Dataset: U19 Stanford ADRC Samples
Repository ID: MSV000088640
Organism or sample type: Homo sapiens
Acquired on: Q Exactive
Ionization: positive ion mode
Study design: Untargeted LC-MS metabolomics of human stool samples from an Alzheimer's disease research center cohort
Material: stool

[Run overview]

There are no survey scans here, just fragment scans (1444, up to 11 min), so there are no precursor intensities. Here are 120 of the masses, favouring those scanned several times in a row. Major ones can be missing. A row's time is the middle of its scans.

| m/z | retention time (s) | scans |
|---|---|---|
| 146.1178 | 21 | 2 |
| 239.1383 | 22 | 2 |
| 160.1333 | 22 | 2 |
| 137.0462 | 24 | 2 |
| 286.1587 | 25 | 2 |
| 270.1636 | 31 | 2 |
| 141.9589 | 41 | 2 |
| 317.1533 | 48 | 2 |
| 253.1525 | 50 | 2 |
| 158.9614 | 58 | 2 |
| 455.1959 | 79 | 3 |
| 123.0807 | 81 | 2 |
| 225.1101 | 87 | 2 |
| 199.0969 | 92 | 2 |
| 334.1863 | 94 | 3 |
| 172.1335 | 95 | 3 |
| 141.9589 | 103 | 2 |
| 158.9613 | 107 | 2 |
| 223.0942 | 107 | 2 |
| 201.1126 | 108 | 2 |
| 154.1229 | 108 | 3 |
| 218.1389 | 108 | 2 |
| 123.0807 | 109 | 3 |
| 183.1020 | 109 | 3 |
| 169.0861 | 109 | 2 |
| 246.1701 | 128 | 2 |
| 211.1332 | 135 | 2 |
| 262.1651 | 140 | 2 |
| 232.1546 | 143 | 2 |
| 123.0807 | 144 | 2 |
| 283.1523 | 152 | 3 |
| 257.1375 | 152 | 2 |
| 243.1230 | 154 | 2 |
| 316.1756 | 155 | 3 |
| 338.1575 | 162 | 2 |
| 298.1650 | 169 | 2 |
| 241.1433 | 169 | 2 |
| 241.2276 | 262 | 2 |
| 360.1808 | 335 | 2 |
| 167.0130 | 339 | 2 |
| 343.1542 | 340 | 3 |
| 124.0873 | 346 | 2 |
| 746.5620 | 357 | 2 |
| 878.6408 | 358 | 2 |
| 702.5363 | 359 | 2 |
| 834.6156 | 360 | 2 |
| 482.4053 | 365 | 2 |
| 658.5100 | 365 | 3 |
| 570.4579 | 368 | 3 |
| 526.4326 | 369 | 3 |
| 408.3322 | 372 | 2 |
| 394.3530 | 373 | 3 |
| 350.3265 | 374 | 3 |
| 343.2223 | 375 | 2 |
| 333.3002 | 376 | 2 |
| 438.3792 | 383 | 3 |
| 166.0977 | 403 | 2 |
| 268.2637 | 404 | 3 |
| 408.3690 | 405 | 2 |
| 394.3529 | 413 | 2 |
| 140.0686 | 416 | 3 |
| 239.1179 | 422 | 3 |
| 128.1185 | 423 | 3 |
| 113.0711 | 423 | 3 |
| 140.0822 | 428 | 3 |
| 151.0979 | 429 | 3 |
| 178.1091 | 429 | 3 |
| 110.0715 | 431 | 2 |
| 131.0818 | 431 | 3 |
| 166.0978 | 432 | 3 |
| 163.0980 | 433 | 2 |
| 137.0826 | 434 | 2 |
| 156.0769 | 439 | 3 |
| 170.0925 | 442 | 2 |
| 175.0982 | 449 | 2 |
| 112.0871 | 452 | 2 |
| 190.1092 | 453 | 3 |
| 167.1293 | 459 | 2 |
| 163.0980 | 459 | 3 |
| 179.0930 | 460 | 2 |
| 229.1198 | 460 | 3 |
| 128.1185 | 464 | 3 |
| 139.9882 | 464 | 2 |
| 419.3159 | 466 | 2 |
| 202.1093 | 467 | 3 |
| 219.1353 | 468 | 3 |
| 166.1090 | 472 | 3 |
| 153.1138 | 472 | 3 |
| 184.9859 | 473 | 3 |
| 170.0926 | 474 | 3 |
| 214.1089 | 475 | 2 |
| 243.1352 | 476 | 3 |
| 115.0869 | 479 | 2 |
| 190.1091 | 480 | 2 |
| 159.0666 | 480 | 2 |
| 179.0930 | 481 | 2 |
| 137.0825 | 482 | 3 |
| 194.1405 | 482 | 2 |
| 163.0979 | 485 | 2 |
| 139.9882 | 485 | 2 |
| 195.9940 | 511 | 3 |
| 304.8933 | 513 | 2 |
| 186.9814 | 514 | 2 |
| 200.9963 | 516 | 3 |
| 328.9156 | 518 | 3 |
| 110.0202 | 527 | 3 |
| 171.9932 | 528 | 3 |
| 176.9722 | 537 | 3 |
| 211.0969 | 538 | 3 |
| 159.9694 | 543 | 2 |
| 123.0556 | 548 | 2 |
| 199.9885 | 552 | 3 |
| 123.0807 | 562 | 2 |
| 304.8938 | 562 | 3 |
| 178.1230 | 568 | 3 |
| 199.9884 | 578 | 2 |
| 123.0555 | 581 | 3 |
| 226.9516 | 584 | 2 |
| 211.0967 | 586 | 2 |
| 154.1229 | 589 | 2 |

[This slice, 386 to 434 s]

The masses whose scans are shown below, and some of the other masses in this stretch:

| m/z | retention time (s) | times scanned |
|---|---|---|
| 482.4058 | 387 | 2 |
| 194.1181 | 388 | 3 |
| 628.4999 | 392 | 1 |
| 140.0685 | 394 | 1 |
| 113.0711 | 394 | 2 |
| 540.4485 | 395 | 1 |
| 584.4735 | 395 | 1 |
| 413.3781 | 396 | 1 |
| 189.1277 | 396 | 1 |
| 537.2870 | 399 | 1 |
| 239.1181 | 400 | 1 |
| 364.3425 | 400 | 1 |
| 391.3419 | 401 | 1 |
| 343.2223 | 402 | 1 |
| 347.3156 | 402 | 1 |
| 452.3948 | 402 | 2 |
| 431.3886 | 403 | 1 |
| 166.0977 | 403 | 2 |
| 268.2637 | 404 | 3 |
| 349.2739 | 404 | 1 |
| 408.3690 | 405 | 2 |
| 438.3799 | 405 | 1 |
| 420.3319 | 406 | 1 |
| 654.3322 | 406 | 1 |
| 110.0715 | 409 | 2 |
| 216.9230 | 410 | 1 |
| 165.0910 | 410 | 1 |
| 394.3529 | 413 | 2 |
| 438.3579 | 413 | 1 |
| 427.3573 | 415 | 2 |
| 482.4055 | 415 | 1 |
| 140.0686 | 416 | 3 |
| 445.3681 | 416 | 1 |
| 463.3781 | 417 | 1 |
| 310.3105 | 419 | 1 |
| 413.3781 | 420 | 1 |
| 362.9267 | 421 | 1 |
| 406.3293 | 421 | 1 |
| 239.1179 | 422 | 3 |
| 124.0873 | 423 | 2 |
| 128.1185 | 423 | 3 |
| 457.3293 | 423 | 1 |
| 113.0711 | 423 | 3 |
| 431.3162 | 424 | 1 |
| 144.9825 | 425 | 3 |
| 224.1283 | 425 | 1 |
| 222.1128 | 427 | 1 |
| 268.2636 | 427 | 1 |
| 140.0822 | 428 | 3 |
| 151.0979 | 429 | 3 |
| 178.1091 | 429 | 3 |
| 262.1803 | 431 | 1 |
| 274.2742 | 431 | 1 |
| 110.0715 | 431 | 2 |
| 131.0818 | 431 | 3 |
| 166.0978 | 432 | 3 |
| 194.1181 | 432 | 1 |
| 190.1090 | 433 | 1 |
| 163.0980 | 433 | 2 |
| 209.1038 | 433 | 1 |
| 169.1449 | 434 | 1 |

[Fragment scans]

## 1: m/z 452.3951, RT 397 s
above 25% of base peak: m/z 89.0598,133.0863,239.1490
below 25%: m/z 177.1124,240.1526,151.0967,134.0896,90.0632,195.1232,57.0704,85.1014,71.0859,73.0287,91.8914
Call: [M+NH4]+ of C24H50O6; probably CCCCCCCCCCCCCCOCCOCCOCCOCCOCCO or a near isomer. Confidence 0.74. Class: Organooxygen compounds.
Peak assignments: 151.0967: C6H15O4+; 239.1490: C10H23O6+

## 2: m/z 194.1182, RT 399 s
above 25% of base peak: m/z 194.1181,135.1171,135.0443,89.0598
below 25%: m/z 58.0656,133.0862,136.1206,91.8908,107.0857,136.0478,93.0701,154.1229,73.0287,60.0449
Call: Tentative composition C11H16NO2+. Confidence 0.80.
Peak assignments: 58.0656: C3H8N+ loss of C8H8O2; 60.0449: C2H6NO+ loss of C9H10O; 73.0287: C3H5O2+ loss of C8H11N; 93.0701: C7H9+ loss of C4H7NO2; 107.0857: C8H11+ loss of C3H5NO2; 135.0443: C8H7O2+ loss of C3H9N; 135.1171: C10H15+ loss of CHNO2; 194.1181: precursor

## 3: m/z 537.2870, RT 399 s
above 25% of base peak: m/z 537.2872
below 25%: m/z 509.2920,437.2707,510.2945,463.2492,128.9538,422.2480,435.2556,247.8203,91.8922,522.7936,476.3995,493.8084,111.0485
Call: Tentative composition C33H37N4O3+. A better scan would help confirm this.

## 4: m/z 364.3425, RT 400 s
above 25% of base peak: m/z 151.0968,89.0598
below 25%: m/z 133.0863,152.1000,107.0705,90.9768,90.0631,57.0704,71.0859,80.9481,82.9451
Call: [M+NH4]+ of C20H42O4; a weak lead is 2-[2-(2-tetradecoxyethoxy)ethoxy]ethanol, CCCCCCCCCCCCCCOCCOCCOCCO or something close to it. Confidence 0.52. Class: Organooxygen compounds.
Peak assignments: 107.0705: C4H11O3+; 151.0968: C6H15O4+

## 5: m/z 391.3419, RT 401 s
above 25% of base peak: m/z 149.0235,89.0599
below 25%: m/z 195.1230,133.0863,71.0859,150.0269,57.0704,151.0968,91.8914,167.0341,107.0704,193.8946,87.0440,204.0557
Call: The ion is C22H47O5+.

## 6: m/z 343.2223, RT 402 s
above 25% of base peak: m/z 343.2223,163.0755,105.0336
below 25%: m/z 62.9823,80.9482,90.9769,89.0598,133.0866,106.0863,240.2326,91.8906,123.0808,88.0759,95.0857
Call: By mass alone: 133.0866 C6H13O3+, 123.0808 C8H11O+, 106.0863 C4H12NO2+, 95.0857 C7H11+, 89.0598 C4H9O2+, 88.0759 C4H10NO+. Possible markers: 133.0866 (polyethylene glycol unit), 89.0598 (polyethylene glycol unit). No formula scored well. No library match.

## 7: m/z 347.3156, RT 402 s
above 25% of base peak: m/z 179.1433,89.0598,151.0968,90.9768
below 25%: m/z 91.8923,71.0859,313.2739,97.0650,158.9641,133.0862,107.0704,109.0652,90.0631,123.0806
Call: Appears at about the same time as scan 4, and the two masses fit one molecule, C20H42O4, as [M+NH4]+ there and [M+H]+ here. [M+H]+ of C20H42O4; a weak lead is 2-[2-(2-tetradecoxyethoxy)ethoxy]ethanol, CCCCCCCCCCCCCCOCCOCCOCCO or something close to it. Confidence 0.69.
Peak assignments: 71.0859: C5H11+; 97.0650: C6H9O+; 107.0704: C4H11O3+; 109.0652: C7H9O+; 123.0806: C8H11O+; 151.0968: C6H15O4+ loss of C14H28; 179.1433: C12H19O+; 313.2739: C19H37O3+

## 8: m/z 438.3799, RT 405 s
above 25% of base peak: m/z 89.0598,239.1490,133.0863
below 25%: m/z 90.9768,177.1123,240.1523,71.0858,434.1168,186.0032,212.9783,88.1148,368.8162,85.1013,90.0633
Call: C23H52NO6+; most likely C23H48O6 as [M+NH4]+. No structure assigned. Confidence 0.88. Class: Organooxygen compounds.
Peak assignments: 71.0858: C5H11+; 85.1013: C6H13+; 239.1490: C10H23O6+ loss of C13H29N
Possible structures for C23H48O6 [M+NH4]+ (probability): 2-[2-[2-[2-(2-tridecoxyethoxy)ethoxy]ethoxy]ethoxy]ethanol, CCCCCCCCCCCCCOCCOCCOCCOCCOCCO (0.13); CCCCCCCCCCCC(C)OCCOCCOCCOCCOCCO (in silico) (0.08); CCCCCCCC(CCCCC)OCCOCCOCCOCCOCCO (0.03); not listed (0.76)

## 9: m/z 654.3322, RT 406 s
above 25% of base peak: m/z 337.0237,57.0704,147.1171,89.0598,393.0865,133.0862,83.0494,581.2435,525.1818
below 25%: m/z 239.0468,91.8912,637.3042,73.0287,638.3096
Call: C33H54NO8P2+; most likely C33H50O8P2 as [M+NH4]+. No structure assigned. Confidence 0.74.
Peak assignments: 57.0704: C4H9+; 73.0287: C3H5O2+; 83.0494: C5H7O+; 147.1171: C11H15+; 239.0468: C11H12O4P+; 337.0237: C11H15O8P2+; 393.0865: C15H23O8P2+; 525.1818: C25H35O8P2+ loss of C8H19N; 581.2435: C29H43O8P2+ loss of C4H11N
Possible structures for C33H50O8P2 [M+NH4]+ (probability): CC(C)(C)c1ccc(OP2(=O)OCC3(CO2)COP(=O)(Oc2ccc(C(C)(C)C)cc2C(C)(C)C)OC3)c(C(C)(C)C)c1 (0.39); not listed (0.61)

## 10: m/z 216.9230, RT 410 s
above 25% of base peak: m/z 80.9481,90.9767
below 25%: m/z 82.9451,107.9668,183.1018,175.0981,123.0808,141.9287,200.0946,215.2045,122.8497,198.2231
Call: Reads as salt cluster ion (C2O2ClF3Na3+). Confidence 0.97.

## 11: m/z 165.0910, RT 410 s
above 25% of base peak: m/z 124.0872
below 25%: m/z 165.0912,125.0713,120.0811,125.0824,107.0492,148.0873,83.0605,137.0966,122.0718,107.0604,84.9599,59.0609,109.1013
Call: C10H13O2+; most likely C10H12O2 as [M+H]+. No structure assigned.

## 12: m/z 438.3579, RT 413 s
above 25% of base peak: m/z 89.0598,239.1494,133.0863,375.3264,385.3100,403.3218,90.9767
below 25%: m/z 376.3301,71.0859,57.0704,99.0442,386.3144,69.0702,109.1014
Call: C26H48NO4+; most likely C26H44O4 as [M+NH4]+. No structure assigned. A better scan would help confirm this. Confidence 0.91.
Peak assignments: 57.0704: C4H9+; 69.0702: C5H9+; 71.0859: C5H11+; 99.0442: C5H7O2+; 109.1014: C8H13+; 375.3264: C25H43O2+ loss of CH5NO2; 385.3100: C26H41O2+ loss of 2 H2O + NH3; 403.3218: C26H43O3+ loss of H2O + NH3

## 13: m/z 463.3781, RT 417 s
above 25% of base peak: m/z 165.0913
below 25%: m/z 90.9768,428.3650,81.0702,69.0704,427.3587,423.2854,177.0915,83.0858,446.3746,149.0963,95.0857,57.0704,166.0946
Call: [M+H]+ of C29H50O4; a weak lead is Cc1c(C)c2c(c(C)c1O)CCC(C)(CCCC(C)CCCC(C)(O)CCCC(C)(C)O)O2 or something close to it. Confidence 0.52. Class: Prenol lipids.
Peak assignments: 57.0704: C4H9+; 69.0704: C5H9+; 81.0702: C6H9+; 83.0858: C6H11+; 95.0857: C7H11+; 149.0963: C10H13O+; 165.0913: C10H13O2+; 177.0915: C11H13O2+; 427.3587: C29H47O2+ loss of 2 H2O; 428.3650: C29H48O2+•
Possible structures for C29H50O4 [M+H]+ (probability): Cc1c(C)c2c(c(C)c1O)CCC(C)(CCCC(C)CCCC(C)(O)CCCC(C)(C)O)O2 (0.39); Cc1c(C)c2c(c(C)c1O)CCC(C)(CCCC(C)CC(O)CC(C)CCCC(C)(C)O)O2 (0.06); not listed (0.55)

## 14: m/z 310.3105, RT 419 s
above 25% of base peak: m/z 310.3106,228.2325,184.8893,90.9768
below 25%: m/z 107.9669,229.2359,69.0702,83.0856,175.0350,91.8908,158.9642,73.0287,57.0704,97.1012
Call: [M+H]+ of C20H39NO; a weak lead is N-cyclohexyltetradecanamide, CCCCCCCCCCCCCC(=O)NC1CCCCC1 or something close to it.

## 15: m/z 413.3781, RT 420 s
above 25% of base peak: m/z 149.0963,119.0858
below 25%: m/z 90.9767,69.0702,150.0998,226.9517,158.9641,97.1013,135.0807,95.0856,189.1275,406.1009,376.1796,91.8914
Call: Tentative composition C29H49O+. Confidence 0.50.
Peak assignments: 69.0702: C5H9+; 97.1013: C7H13+; 119.0858: C9H11+; 135.0807: C9H11O+; 149.0963: C10H13O+
Possible structures for C29H48O [M+H]+ (probability): CC(C)=CCCC(C)CCCC(C)CCCC1(C)CCc2c(C)cc(C)c(C)c2O1 (in silico) (0.12); not listed (0.88)

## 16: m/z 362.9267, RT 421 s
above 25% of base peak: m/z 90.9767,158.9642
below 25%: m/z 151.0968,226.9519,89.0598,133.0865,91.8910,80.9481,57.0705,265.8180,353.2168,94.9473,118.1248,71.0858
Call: Reads as salt cluster ion. Confidence 0.94.

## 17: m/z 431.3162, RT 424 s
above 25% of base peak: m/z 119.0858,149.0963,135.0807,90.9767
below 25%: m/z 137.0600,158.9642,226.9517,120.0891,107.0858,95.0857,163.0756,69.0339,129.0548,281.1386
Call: Tentative composition C27H43O4+. Confidence 0.63.
Peak assignments: 69.0339: C4H5O+; 95.0857: C7H11+; 107.0858: C8H11+; 119.0858: C9H11+; 129.0548: C6H9O3+; 135.0807: C9H11O+; 137.0600: C8H9O2+; 149.0963: C10H13O+; 163.0756: C10H11O2+

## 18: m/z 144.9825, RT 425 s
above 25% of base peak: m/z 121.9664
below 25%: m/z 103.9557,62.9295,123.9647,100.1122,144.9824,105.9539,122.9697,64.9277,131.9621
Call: Reads as inorganic or metal-containing ion. Confidence 0.80.

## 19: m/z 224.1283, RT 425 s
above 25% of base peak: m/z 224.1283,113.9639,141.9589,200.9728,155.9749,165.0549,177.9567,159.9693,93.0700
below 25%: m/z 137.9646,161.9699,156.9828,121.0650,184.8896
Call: Tentative composition C12H18NO3+. A better scan would help confirm this. Much of the strong signal is not assigned to this ion.

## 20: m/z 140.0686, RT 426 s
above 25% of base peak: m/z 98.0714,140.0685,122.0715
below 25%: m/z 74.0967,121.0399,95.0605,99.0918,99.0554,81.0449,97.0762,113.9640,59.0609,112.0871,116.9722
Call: By mass alone: 99.0554 C4H7N2O+, 98.0714 C4H8N3+, 95.0605 C5H7N2+, 81.0449 C4H5N2+, 59.0609 C2H7N2+. No formula scored well. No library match.

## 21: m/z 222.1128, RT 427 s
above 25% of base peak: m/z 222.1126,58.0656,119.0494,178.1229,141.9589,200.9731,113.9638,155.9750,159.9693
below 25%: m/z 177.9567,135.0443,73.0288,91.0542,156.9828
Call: The ion is C12H16NO3+.

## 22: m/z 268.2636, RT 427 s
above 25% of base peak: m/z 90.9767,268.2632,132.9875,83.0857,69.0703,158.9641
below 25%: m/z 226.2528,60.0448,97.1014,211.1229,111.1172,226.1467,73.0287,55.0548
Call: Tentative composition C17H34NO+.

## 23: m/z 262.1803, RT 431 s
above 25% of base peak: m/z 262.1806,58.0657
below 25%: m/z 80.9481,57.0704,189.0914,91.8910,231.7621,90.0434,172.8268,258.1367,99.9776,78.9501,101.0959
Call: C16H24NO2+; most likely C16H23NO2 as [M+H]+. No structure assigned.

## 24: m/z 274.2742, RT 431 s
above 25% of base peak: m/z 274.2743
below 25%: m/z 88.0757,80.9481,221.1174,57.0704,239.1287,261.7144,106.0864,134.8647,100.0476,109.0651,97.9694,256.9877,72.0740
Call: The ion is C16H36NO2+.

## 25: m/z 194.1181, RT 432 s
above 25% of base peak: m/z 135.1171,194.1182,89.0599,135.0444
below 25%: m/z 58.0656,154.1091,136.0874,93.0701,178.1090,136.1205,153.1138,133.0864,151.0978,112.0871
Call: Tentative composition C11H16NO2+. The call may need more than this one scan. Confidence 0.75.
Peak assignments: 58.0656: C3H8N+ loss of C8H8O2; 93.0701: C7H9+ loss of C4H7NO2; 135.0444: C8H7O2+ loss of C3H9N; 135.1171: C10H15+ loss of CHNO2; 194.1182: precursor

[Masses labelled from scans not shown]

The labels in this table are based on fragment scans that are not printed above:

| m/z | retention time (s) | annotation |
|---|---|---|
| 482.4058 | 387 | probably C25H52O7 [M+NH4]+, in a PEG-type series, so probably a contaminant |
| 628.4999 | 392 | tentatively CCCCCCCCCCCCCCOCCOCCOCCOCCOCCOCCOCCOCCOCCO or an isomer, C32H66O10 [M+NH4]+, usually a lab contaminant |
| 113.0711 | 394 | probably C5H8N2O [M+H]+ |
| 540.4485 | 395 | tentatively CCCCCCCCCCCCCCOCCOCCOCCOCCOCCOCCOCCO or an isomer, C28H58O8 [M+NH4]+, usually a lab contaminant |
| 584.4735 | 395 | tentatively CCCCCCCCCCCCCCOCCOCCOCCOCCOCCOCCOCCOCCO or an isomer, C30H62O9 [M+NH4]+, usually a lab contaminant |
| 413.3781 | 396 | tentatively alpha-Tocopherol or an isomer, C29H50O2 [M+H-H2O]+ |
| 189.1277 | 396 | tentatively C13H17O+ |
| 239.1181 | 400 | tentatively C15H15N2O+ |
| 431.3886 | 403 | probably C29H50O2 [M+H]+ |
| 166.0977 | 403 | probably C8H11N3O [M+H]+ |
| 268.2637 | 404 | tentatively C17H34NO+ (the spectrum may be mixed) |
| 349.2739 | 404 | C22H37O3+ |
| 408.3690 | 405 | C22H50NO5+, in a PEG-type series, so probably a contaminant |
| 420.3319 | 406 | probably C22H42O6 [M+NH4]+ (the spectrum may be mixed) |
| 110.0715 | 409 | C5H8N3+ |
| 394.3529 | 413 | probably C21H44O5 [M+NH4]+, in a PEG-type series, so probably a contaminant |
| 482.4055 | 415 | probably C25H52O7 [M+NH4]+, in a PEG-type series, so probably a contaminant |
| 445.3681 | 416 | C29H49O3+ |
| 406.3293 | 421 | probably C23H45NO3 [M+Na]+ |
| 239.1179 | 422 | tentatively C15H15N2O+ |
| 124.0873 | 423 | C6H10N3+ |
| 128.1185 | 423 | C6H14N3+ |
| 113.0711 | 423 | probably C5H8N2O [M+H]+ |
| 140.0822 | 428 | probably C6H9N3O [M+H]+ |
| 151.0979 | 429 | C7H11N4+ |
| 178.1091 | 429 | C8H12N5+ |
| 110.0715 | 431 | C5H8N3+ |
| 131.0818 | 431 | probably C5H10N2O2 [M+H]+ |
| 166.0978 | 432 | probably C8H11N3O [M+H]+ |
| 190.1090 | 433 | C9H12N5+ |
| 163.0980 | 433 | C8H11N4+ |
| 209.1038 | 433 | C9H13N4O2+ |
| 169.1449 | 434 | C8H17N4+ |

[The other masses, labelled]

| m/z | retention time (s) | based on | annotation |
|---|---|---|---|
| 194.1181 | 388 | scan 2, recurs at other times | tentatively C11H16NO2+ (perhaps background, or a peak's tail) |
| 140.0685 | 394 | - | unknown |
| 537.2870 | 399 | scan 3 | tentatively C33H37N4O3+ |
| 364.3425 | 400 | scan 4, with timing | probably [M+NH4]+ of the molecule that gives 347.3156 (tentatively 2-[2-(2-tetradecoxyethoxy)ethoxy]ethanol or an isomer), usually a lab contaminant |
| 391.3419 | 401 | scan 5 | probably C22H47O5+ |
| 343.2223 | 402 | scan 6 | unknown |
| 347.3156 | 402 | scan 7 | tentatively 2-[2-(2-tetradecoxyethoxy)ethoxy]ethanol or an isomer, C20H42O4 [M+H]+, usually a lab contaminant |
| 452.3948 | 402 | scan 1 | likely CCCCCCCCCCCCCCOCCOCCOCCOCCOCCO or an isomer, C24H50O6 [M+NH4]+, usually a lab contaminant |
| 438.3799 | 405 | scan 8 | probably C23H48O6 [M+NH4]+, in a PEG-type series, so probably a contaminant |
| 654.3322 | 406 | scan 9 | probably C33H50O8P2 [M+NH4]+ |
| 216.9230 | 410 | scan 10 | probably a salt cluster ion |
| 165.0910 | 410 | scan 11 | probably C10H12O2 [M+H]+ |
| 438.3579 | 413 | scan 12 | probably C26H44O4 [M+NH4]+ |
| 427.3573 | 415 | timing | probably [M+H-2H2O]+ of the molecule that gives 463.3781 (C29H50O4) |
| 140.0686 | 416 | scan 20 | unknown |
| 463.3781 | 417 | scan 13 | tentatively Cc1c(C)c2c(c(C)c1O)CCC(C)(CCCC(C)CCCC(C)(O)CCCC(C)(C)O)O2 or an isomer, C29H50O4 [M+H]+ |
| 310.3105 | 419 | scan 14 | tentatively N-cyclohexyltetradecanamide or an isomer, C20H39NO [M+H]+, usually a lab contaminant |
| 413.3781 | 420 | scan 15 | tentatively C29H49O+ |
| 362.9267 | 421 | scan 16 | probably a salt cluster ion |
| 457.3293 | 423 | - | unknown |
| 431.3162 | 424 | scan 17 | tentatively C27H43O4+ |
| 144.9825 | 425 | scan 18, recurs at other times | probably an inorganic or metal-containing ion (perhaps background, or a peak's tail) |
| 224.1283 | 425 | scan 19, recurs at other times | tentatively C12H18NO3+ (the spectrum may be mixed) (perhaps background, or a peak's tail) |
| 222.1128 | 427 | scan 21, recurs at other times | probably C12H16NO3+ (perhaps background, or a peak's tail) |
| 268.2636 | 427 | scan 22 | tentatively C17H34NO+ |
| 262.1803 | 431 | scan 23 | probably C16H23NO2 [M+H]+ |
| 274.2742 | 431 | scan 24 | probably C16H36NO2+ |
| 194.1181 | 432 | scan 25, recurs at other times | tentatively C11H16NO2+ (perhaps background, or a peak's tail) |

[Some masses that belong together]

- At 402 s, 2 masses probably come from one molecule, tentatively 2-[2-(2-tetradecoxyethoxy)ethoxy]ethanol or an isomer (C20H42O4), usually a lab contaminant: 347.3156 [M+H]+ and 364.3425 [M+NH4]+.
- At 417 s, 2 masses probably come from one molecule, tentatively Cc1c(C)c2c(c(C)c1O)CCC(C)(CCCC(C)CCCC(C)(O)CCCC(C)(C)O)O2 or an isomer (C29H50O4): 463.3781 [M+H]+ and 427.3573 [M+H-2H2O]+.